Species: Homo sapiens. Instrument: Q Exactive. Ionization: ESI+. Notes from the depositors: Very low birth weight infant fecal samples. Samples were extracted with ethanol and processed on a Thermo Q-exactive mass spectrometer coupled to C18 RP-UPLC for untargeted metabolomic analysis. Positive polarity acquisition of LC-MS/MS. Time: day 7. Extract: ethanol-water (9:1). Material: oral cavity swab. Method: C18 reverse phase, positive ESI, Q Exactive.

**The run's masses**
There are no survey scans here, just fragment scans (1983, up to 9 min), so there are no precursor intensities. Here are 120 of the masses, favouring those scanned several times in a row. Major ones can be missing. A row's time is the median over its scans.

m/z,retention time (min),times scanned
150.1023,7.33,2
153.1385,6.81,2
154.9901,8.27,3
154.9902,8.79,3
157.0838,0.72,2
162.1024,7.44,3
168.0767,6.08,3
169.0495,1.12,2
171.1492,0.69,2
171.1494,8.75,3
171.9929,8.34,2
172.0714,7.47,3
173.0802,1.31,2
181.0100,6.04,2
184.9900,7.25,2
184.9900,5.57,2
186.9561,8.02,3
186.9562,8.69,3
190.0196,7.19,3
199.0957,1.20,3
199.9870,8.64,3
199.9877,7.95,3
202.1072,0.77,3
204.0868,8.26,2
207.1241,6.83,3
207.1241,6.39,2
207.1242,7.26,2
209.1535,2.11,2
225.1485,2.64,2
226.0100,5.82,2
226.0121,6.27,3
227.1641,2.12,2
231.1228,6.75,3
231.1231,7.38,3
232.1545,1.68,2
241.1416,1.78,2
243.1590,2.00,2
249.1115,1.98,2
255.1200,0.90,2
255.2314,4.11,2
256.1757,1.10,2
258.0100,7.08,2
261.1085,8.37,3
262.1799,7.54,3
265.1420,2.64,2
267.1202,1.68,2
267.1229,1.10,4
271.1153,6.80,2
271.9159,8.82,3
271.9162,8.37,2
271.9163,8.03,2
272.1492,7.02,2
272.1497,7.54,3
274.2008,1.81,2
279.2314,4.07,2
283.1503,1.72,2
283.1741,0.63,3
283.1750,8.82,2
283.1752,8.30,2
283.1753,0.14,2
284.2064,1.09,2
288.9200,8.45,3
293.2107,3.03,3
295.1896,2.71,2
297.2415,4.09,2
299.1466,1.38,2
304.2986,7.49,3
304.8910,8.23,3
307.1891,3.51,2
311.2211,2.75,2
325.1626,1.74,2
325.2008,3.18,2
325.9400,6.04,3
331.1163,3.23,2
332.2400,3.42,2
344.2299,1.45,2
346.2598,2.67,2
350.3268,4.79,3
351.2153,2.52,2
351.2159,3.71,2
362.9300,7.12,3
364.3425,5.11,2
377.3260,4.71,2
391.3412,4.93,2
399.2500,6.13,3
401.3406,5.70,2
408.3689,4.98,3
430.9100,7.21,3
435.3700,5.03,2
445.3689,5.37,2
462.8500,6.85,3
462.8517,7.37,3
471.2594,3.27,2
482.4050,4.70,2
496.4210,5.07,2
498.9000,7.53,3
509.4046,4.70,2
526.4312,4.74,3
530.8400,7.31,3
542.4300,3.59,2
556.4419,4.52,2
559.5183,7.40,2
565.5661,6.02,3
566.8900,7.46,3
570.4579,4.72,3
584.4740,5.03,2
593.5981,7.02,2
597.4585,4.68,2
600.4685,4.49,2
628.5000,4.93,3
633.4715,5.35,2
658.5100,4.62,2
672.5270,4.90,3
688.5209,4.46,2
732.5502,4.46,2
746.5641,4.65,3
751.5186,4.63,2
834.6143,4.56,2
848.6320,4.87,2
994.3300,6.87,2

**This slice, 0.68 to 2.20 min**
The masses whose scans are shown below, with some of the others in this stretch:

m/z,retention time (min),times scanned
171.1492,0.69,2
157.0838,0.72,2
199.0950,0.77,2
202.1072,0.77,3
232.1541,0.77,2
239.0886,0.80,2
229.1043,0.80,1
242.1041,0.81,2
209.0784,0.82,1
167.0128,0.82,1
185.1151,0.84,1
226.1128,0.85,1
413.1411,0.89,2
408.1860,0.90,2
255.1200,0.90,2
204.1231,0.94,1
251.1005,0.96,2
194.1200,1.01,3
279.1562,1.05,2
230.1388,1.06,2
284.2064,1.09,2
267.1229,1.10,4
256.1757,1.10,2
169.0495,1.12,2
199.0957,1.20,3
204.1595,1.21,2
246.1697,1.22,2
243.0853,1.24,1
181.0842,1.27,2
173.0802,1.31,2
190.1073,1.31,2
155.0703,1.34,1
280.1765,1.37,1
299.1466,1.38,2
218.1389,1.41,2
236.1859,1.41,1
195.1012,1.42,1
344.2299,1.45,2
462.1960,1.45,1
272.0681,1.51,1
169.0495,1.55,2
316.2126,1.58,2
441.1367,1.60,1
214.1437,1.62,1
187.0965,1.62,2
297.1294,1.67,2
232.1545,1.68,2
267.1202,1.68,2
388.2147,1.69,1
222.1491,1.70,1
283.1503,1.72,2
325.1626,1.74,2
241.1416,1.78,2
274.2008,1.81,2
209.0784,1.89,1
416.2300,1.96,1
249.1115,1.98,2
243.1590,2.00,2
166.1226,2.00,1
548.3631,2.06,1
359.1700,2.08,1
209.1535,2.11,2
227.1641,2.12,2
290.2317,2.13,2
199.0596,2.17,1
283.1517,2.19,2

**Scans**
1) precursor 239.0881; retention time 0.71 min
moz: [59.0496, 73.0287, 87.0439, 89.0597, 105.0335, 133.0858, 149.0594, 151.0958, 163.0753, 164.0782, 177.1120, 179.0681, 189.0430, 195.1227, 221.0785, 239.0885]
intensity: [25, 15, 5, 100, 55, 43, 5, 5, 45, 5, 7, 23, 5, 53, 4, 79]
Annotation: Ion formula probably C10H16NaO5+. This scan alone may not settle the call.
Peak formulas, by exact mass:
59.0496 C3H7O+
73.0287 C3H5O2+
87.0439 C4H7O2+
89.0597 C4H9O2+
105.0335 C7H5O+
133.0858 C6H13O3+
149.0594 C9H9O2+
151.0958 C6H15O4+ (loss of C4HNaO)
163.0753 C10H11O2+
179.0681 C8H12NaO3+ (loss of C2H4O2)
221.0785 C10H14NaO4+ (loss of H2O)
239.0885 precursor

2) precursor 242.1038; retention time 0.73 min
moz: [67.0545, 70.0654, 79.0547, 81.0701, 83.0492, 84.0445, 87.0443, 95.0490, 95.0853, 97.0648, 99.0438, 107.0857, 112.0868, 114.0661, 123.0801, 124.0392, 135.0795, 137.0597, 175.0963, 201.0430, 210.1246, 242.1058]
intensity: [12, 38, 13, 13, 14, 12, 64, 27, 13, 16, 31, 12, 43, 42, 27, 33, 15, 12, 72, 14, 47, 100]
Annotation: Ion formula probably C11H16NO5+. This scan alone may not settle the call.
Peak formulas, by exact mass:
67.0545 C5H7+
70.0654 C4H8N+
79.0547 C6H7+
81.0701 C6H9+
83.0492 C5H7O+
84.0445 C4H6NO+
87.0443 C4H7O2+
95.0490 C6H7O+
95.0853 C7H11+
97.0648 C6H9O+
99.0438 C5H7O2+
107.0857 C8H11+
123.0801 C8H11O+
124.0392 C6H6NO2+
135.0795 C9H11O+
137.0597 C8H9O2+
175.0963 C8H15O4+ (loss of C3HNO)

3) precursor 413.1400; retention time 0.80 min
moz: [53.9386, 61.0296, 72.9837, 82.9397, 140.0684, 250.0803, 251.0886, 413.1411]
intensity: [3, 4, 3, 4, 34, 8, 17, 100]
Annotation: Ion formula C17H26NaO10+; adduct and structure open. This scan alone may not settle the call.

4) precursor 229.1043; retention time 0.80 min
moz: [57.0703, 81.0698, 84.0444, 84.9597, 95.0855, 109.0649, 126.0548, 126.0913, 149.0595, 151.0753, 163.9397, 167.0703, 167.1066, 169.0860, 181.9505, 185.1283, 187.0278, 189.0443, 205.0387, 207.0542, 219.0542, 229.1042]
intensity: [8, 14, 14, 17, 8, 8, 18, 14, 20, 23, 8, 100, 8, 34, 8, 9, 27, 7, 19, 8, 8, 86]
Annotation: Ion formula probably C9H18NaO5+. This scan alone may not settle the call.

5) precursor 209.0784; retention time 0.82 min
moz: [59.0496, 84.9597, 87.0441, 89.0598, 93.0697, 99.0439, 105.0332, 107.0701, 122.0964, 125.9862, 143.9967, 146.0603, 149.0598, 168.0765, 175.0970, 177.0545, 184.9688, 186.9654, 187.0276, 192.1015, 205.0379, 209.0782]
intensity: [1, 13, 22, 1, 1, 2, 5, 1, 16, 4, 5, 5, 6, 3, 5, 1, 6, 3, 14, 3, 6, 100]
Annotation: Ion formula C9H14NaO4+; adduct and structure open. This ion alone may not settle the call.

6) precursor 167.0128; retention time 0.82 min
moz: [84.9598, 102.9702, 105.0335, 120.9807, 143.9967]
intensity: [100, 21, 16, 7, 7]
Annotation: Reads as inorganic or metal-containing ion. This scan alone may not settle the call.

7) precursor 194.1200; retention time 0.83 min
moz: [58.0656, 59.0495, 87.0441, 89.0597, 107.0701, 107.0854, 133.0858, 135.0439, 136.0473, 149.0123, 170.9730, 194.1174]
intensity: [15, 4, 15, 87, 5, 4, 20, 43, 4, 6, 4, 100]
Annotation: C11H16NO2+; most likely C11H15NO2 as [M+H]+. No structure assigned.
Peak formulas, by exact mass:
58.0656 C3H8N+
59.0495 C3H7O+
87.0441 C4H7O2+
107.0854 C8H11+ (loss of C3H5NO2)
135.0439 C8H7O2+ (loss of C3H9N)
194.1174 precursor

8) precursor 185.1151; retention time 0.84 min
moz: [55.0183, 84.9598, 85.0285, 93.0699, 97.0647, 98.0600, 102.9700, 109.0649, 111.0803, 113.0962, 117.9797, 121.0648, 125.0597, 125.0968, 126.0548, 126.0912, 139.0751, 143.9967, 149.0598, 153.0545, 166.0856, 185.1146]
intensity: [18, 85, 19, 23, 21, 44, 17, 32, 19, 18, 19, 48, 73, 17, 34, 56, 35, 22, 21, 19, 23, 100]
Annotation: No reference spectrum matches. No confident formula.

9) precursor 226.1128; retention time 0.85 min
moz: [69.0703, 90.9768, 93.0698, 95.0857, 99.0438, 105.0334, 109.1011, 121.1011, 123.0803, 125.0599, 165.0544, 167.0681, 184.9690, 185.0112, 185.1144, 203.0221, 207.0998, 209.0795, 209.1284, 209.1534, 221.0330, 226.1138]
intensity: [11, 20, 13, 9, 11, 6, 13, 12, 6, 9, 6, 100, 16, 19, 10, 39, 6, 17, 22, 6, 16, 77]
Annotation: Ion formula probably C10H18NaO4+. What was isolated is the M+1 isotope of that ion.

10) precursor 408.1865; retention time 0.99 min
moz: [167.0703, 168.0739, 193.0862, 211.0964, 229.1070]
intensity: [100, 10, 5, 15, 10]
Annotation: Tentatively COc1cc(CC(O)CO)cc(OC)c1OC1OC(CO)C(O)C(O)C1O or a related isomer (C17H26O10, [M+NH4]+).
Peak formulas, by exact mass:
167.0703 C9H11O3+
193.0862 C11H13O3+
211.0964 C11H15O4+
229.1070 C11H17O5+

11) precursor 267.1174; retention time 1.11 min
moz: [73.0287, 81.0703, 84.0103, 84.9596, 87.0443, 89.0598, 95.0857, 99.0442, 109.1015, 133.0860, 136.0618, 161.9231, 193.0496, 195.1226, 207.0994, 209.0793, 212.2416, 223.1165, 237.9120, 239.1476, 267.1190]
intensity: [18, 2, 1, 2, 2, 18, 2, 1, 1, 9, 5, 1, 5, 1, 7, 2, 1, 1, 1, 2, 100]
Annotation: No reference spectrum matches. No confident formula. Small ions: 109.1015 C8H13+, 95.0857 C7H11+, 89.0598 C4H9O2+, 87.0443 C4H7O2+, 81.0703 C6H9+, 73.0287 C3H5O2+. Possible markers: 89.0598 (polyethylene glycol unit).

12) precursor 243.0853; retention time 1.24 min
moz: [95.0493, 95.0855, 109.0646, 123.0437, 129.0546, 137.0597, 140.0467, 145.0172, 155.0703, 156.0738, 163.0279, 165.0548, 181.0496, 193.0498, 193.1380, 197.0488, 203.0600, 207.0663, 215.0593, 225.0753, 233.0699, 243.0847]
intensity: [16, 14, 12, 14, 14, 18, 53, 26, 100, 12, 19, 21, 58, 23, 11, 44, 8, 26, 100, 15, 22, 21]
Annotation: C11H15O6+; most likely C11H14O6 as [M+H]+. No structure assigned.
Peak formulas, by exact mass:
95.0493 C6H7O+
95.0855 C7H11+
109.0646 C7H9O+
123.0437 C7H7O2+
129.0546 C6H9O3+
137.0597 C8H9O2+
140.0467 C7H8O3+•
155.0703 C8H11O3+ (loss of C3H4O3)
165.0548 C9H9O3+ (loss of C2H6O3)
181.0496 C9H9O4+ (loss of C2H6O2)
193.0498 C10H9O4+
207.0663 C11H11O4+ (loss of 2 H2O)
225.0753 C11H13O5+ (loss of H2O)
243.0847 precursor
Chance of each structure for C11H14O6 [M+H]+:
2,3-dihydroxy-1-(4-hydroxy-3,5-dimethoxyphenyl)propan-1-one, COc1cc(C(=O)C(O)CO)cc(OC)c1O 0.44
3,3-dihydroxy-1-(4-hydroxy-3,5-dimethoxyphenyl)propan-1-one, COc1cc(C(=O)CC(O)O)cc(OC)c1O 0.03
methyl 2-hydroxy-2-(4-hydroxy-3,5-dimethoxyphenyl)acetate, COC(=O)C(O)c1cc(OC)c(O)c(OC)c1 0.03
not listed 0.50

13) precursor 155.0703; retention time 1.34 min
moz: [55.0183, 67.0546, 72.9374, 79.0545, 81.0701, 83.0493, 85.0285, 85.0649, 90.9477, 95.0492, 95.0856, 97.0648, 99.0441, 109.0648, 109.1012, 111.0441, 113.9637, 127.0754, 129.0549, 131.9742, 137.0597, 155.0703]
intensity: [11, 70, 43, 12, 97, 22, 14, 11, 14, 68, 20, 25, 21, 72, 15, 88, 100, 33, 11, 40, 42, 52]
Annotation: Ion formula C8H11O3+; adduct and structure open.
Peak formulas, by exact mass:
55.0183 C3H3O+
67.0546 C5H7+ (loss of C3H4O3)
79.0545 C6H7+ (loss of C2H4O3)
81.0701 C6H9+ (loss of C2H2O3)
83.0493 C5H7O+ (loss of C3H4O2)
85.0285 C4H5O2+ (loss of C4H6O)
85.0649 C5H9O+ (loss of C3H2O2)
95.0492 C6H7O+ (loss of C2H4O2)
97.0648 C6H9O+ (loss of C2H2O2)
99.0441 C5H7O2+ (loss of C3H4O)
109.0648 C7H9O+ (loss of CH2O2)
111.0441 C6H7O2+ (loss of C2H4O)
127.0754 C7H11O2+ (loss of CO)
129.0549 C6H9O3+ (loss of C2H2)
137.0597 C8H9O2+ (loss of H2O)
155.0703 precursor

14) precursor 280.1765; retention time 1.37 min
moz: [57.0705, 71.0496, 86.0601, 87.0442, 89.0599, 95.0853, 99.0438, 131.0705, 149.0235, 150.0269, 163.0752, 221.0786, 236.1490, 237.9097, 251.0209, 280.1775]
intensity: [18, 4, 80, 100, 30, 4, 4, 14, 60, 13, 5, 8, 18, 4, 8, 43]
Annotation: C12H26NO6+; most likely C12H25NO6 as [M+H]+. No structure assigned.
Peak formulas, by exact mass:
57.0705 C4H9+
71.0496 C4H7O+
86.0601 C4H8NO+
87.0442 C4H7O2+
89.0599 C4H9O2+
95.0853 C7H11+
99.0438 C5H7O2+
131.0705 C6H11O3+
163.0752 C10H11O2+
236.1490 C10H22NO5+ (loss of C2H4O)
280.1775 precursor
Chance of each structure for C12H25NO6 [M+H]+:
NCCCC(=O)OCCOCCOCCOCCO 0.35
CC(=O)NCCOCCOCCOCCOCCO (in silico) 0.08
4-[2-[2-[2-(2-hydroxyethoxy)ethoxy]ethoxy]ethoxy]butanamide, NC(=O)CCCOCCOCCOCCOCCO 0.05
not listed 0.52

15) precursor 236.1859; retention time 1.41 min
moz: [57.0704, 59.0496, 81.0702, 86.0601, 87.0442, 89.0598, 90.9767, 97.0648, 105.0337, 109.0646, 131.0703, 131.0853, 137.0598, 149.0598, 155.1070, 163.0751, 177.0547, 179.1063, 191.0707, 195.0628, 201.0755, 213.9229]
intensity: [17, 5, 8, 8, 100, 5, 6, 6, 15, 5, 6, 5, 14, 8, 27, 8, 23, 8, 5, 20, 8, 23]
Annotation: Ion formula probably C11H26NO4+.
Peak formulas, by exact mass:
57.0704 C4H9+
59.0496 C3H7O+
81.0702 C6H9+
86.0601 C4H8NO+
87.0442 C4H7O2+
89.0598 C4H9O2+
97.0648 C6H9O+
109.0646 C7H9O+
155.1070 C9H15O2+

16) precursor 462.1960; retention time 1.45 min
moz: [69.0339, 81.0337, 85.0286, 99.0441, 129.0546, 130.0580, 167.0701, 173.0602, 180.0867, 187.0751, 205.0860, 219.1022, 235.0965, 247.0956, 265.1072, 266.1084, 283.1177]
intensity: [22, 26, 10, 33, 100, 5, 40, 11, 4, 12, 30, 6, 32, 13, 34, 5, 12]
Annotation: C20H32NO11+; most likely C20H28O11 as [M+NH4]+. No structure assigned.
Peak formulas, by exact mass:
69.0339 C4H5O+
81.0337 C5H5O+
85.0286 C4H5O2+
99.0441 C5H7O2+
129.0546 C6H9O3+
167.0701 C9H11O3+
173.0602 C11H9O2+
180.0867 C6H14NO5+
187.0751 C12H11O2+
205.0860 C12H13O3+
219.1022 C13H15O3+
235.0965 C13H15O4+
247.0956 C14H15O4+
265.1072 C14H17O5+
283.1177 C14H19O6+

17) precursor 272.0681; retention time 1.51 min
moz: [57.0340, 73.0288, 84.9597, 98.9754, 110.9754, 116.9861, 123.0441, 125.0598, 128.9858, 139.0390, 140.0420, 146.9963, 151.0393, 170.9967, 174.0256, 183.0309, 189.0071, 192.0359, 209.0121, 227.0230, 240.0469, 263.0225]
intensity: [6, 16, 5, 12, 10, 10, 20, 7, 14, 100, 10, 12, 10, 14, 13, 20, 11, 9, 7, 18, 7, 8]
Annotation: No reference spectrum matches. No confident formula. Small ions: 73.0288 C3H5O2+, 57.0340 C3H5O+.

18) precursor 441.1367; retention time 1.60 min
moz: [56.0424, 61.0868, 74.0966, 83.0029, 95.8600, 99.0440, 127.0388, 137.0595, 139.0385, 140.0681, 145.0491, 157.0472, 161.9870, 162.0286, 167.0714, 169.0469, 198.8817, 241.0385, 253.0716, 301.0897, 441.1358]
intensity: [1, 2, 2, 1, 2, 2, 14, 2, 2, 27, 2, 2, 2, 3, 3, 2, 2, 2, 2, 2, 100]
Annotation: Ion formula C18H26NaO11+; adduct and structure open. This ion alone may not settle the call.

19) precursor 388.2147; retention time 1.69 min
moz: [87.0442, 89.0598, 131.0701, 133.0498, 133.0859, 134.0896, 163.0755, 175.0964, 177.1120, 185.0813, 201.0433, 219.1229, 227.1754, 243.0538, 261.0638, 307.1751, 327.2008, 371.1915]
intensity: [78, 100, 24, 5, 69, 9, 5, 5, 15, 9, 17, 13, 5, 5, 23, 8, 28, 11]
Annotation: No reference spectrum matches. No confident formula. Small ions: 89.0598 C4H9O2+, 87.0442 C4H7O2+. Possible markers: 89.0598 (polyethylene glycol unit).

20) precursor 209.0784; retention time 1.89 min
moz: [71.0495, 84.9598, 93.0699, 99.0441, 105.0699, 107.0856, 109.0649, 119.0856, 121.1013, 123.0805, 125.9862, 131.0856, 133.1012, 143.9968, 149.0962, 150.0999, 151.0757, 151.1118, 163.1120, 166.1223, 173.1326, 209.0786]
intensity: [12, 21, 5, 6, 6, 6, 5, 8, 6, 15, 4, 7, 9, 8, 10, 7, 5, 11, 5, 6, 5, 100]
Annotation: Ion formula probably C9H14NaO4+.

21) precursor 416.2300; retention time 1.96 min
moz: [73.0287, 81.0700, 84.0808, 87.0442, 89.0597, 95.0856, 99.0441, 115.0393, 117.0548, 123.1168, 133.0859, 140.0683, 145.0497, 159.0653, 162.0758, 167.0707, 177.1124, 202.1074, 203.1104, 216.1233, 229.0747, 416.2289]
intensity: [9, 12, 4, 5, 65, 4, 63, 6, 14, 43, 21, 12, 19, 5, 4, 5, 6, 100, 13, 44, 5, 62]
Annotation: Ion formula probably C20H34NO8+.
Peak formulas, by exact mass:
73.0287 C3H5O2+
81.0700 C6H9+
84.0808 C5H10N+
87.0442 C4H7O2+
89.0597 C4H9O2+
95.0856 C7H11+
99.0441 C5H7O2+
115.0393 C5H7O3+
117.0548 C5H9O3+
123.1168 C9H15+
133.0859 C6H13O3+
145.0497 C6H9O4+
159.0653 C7H11O4+
162.0758 C6H12NO4+
167.0707 C9H11O3+
177.1124 C8H17O4+
202.1074 C9H16NO4+
216.1233 C10H18NO4+
416.2289 precursor

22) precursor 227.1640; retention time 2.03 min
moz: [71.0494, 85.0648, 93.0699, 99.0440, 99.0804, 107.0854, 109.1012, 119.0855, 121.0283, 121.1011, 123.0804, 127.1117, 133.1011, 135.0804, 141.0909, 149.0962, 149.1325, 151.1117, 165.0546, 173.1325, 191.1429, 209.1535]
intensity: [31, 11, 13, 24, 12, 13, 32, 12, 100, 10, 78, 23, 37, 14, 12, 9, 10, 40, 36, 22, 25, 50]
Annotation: C13H23O3+; most likely C13H22O3 as [M+H]+. No structure assigned.
Peak formulas, by exact mass:
71.0494 C4H7O+
85.0648 C5H9O+
93.0699 C7H9+
99.0440 C5H7O2+
99.0804 C6H11O+
107.0854 C8H11+
109.1012 C8H13+
119.0855 C9H11+
121.1011 C9H13+
123.0804 C8H11O+
127.1117 C8H15O+
133.1011 C10H13+
141.0909 C8H13O2+ (loss of C5H10O)
149.0962 C10H13O+
149.1325 C11H17+ (loss of C2H6O3)
151.1117 C10H15O+ (loss of C3H8O2)
173.1325 C13H17+ (loss of 3 H2O)
191.1429 C13H19O+ (loss of 2 H2O)
209.1535 C13H21O2+ (loss of H2O)

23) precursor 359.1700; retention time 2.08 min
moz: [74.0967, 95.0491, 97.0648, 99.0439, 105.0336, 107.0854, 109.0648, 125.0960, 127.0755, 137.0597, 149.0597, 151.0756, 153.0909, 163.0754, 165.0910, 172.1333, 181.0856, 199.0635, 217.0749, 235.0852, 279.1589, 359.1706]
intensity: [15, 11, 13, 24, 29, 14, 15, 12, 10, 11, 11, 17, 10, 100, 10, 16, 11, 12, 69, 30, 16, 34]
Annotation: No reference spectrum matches. No confident formula. Small ions: 107.0854 C8H11+, 74.0967 C4H12N+.

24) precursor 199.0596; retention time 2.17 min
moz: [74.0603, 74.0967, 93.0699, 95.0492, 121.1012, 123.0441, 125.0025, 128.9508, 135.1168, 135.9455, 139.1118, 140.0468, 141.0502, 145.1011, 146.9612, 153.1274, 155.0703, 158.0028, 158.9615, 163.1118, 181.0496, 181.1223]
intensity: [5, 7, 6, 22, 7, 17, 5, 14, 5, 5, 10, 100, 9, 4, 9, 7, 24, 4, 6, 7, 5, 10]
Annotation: C9H11O5+; most likely C9H10O5 as [M+H]+. No structure assigned. Likely class: Benzene and substituted derivatives. This scan alone may not settle the call.
Peak formulas, by exact mass:
93.0699 C7H9+
95.0492 C6H7O+
123.0441 C7H7O2+ (loss of C2H4O3)
140.0468 C7H8O3+•
155.0703 C8H11O3+ (loss of CO2)
181.0496 C9H9O4+ (loss of H2O)

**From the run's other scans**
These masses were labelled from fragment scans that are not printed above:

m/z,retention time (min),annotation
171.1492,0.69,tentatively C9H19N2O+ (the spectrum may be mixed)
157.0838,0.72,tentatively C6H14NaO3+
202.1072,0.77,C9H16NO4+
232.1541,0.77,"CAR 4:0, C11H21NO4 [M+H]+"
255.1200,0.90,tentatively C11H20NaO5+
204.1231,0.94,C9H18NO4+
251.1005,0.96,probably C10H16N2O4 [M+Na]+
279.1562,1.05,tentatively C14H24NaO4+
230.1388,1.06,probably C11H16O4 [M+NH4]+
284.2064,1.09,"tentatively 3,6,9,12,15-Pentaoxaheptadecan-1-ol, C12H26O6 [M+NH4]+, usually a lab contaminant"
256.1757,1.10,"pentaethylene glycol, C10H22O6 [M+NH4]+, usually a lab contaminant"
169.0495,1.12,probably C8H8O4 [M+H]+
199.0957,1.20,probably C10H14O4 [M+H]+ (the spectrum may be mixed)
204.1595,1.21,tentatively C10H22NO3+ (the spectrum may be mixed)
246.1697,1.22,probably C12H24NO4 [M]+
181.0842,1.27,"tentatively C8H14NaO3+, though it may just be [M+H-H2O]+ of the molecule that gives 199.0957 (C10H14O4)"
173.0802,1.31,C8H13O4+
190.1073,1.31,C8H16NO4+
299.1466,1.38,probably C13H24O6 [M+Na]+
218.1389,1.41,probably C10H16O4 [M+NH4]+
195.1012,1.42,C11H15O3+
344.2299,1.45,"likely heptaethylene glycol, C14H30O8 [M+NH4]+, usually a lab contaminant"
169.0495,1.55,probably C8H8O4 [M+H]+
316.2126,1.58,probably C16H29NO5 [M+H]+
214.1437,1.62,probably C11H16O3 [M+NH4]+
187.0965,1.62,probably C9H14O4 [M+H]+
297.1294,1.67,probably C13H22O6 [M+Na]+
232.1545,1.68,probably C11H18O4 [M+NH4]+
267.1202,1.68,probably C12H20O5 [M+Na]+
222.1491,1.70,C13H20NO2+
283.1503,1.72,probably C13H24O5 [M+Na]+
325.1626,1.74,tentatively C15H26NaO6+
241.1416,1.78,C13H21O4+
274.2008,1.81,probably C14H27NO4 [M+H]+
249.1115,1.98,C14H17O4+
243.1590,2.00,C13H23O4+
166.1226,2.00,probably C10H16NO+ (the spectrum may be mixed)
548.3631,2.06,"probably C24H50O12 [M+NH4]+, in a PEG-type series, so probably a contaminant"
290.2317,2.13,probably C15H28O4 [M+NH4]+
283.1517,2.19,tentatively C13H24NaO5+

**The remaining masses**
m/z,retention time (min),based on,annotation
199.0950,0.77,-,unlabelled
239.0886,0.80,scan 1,tentatively C10H16NaO5+
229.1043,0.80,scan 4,tentatively C9H18NaO5+
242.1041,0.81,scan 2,tentatively C11H16NO5+
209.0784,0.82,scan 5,probably C9H14NaO4+
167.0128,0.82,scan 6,probably an inorganic or metal-containing ion
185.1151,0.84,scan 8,unlabelled
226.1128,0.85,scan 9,perhaps an isotope peak of C10H18NaO4+
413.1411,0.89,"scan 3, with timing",probably [M+Na]+ of the molecule that gives 408.1860 (tentatively COc1cc(CC(O)CO)cc(OC)c1OC1OC(CO)C(O)C(O)C1O or an isomer)
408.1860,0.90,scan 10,"tentatively COc1cc(CC(O)CO)cc(OC)c1OC1OC(CO)C(O)C(O)C1O or an isomer, C17H26O10 [M+NH4]+"
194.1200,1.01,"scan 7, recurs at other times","probably C11H15NO2 [M+H]+ (perhaps background, or a peak's tail)"
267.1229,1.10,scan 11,unlabelled
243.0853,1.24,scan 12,probably C11H14O6 [M+H]+
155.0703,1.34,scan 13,C8H11O3+
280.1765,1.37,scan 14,probably C12H25NO6 [M+H]+
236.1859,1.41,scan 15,tentatively C11H26NO4+
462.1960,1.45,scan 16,probably C20H28O11 [M+NH4]+
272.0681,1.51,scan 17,unlabelled
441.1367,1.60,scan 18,probably C18H26NaO11+
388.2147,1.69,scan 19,unlabelled
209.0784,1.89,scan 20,tentatively C9H14NaO4+
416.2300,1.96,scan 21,tentatively C20H34NO8+
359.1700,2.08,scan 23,unlabelled
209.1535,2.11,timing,probably [M+H-H2O]+ of the molecule that gives 227.1641 (C13H22O3)
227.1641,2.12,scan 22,probably C13H22O3 [M+H]+
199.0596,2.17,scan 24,probably C9H10O5 [M+H]+

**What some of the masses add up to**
- At 0.90 min, 2 masses probably come from one molecule, tentatively COc1cc(CC(O)CO)cc(OC)c1OC1OC(CO)C(O)C(O)C1O or an isomer (C17H26O10): 408.1860 [M+NH4]+ and 413.1411 [M+Na]+.
- At 2.12 min, 2 masses probably come from one molecule, C13H22O3: 227.1641 [M+H]+ and 209.1535 [M+H-H2O]+.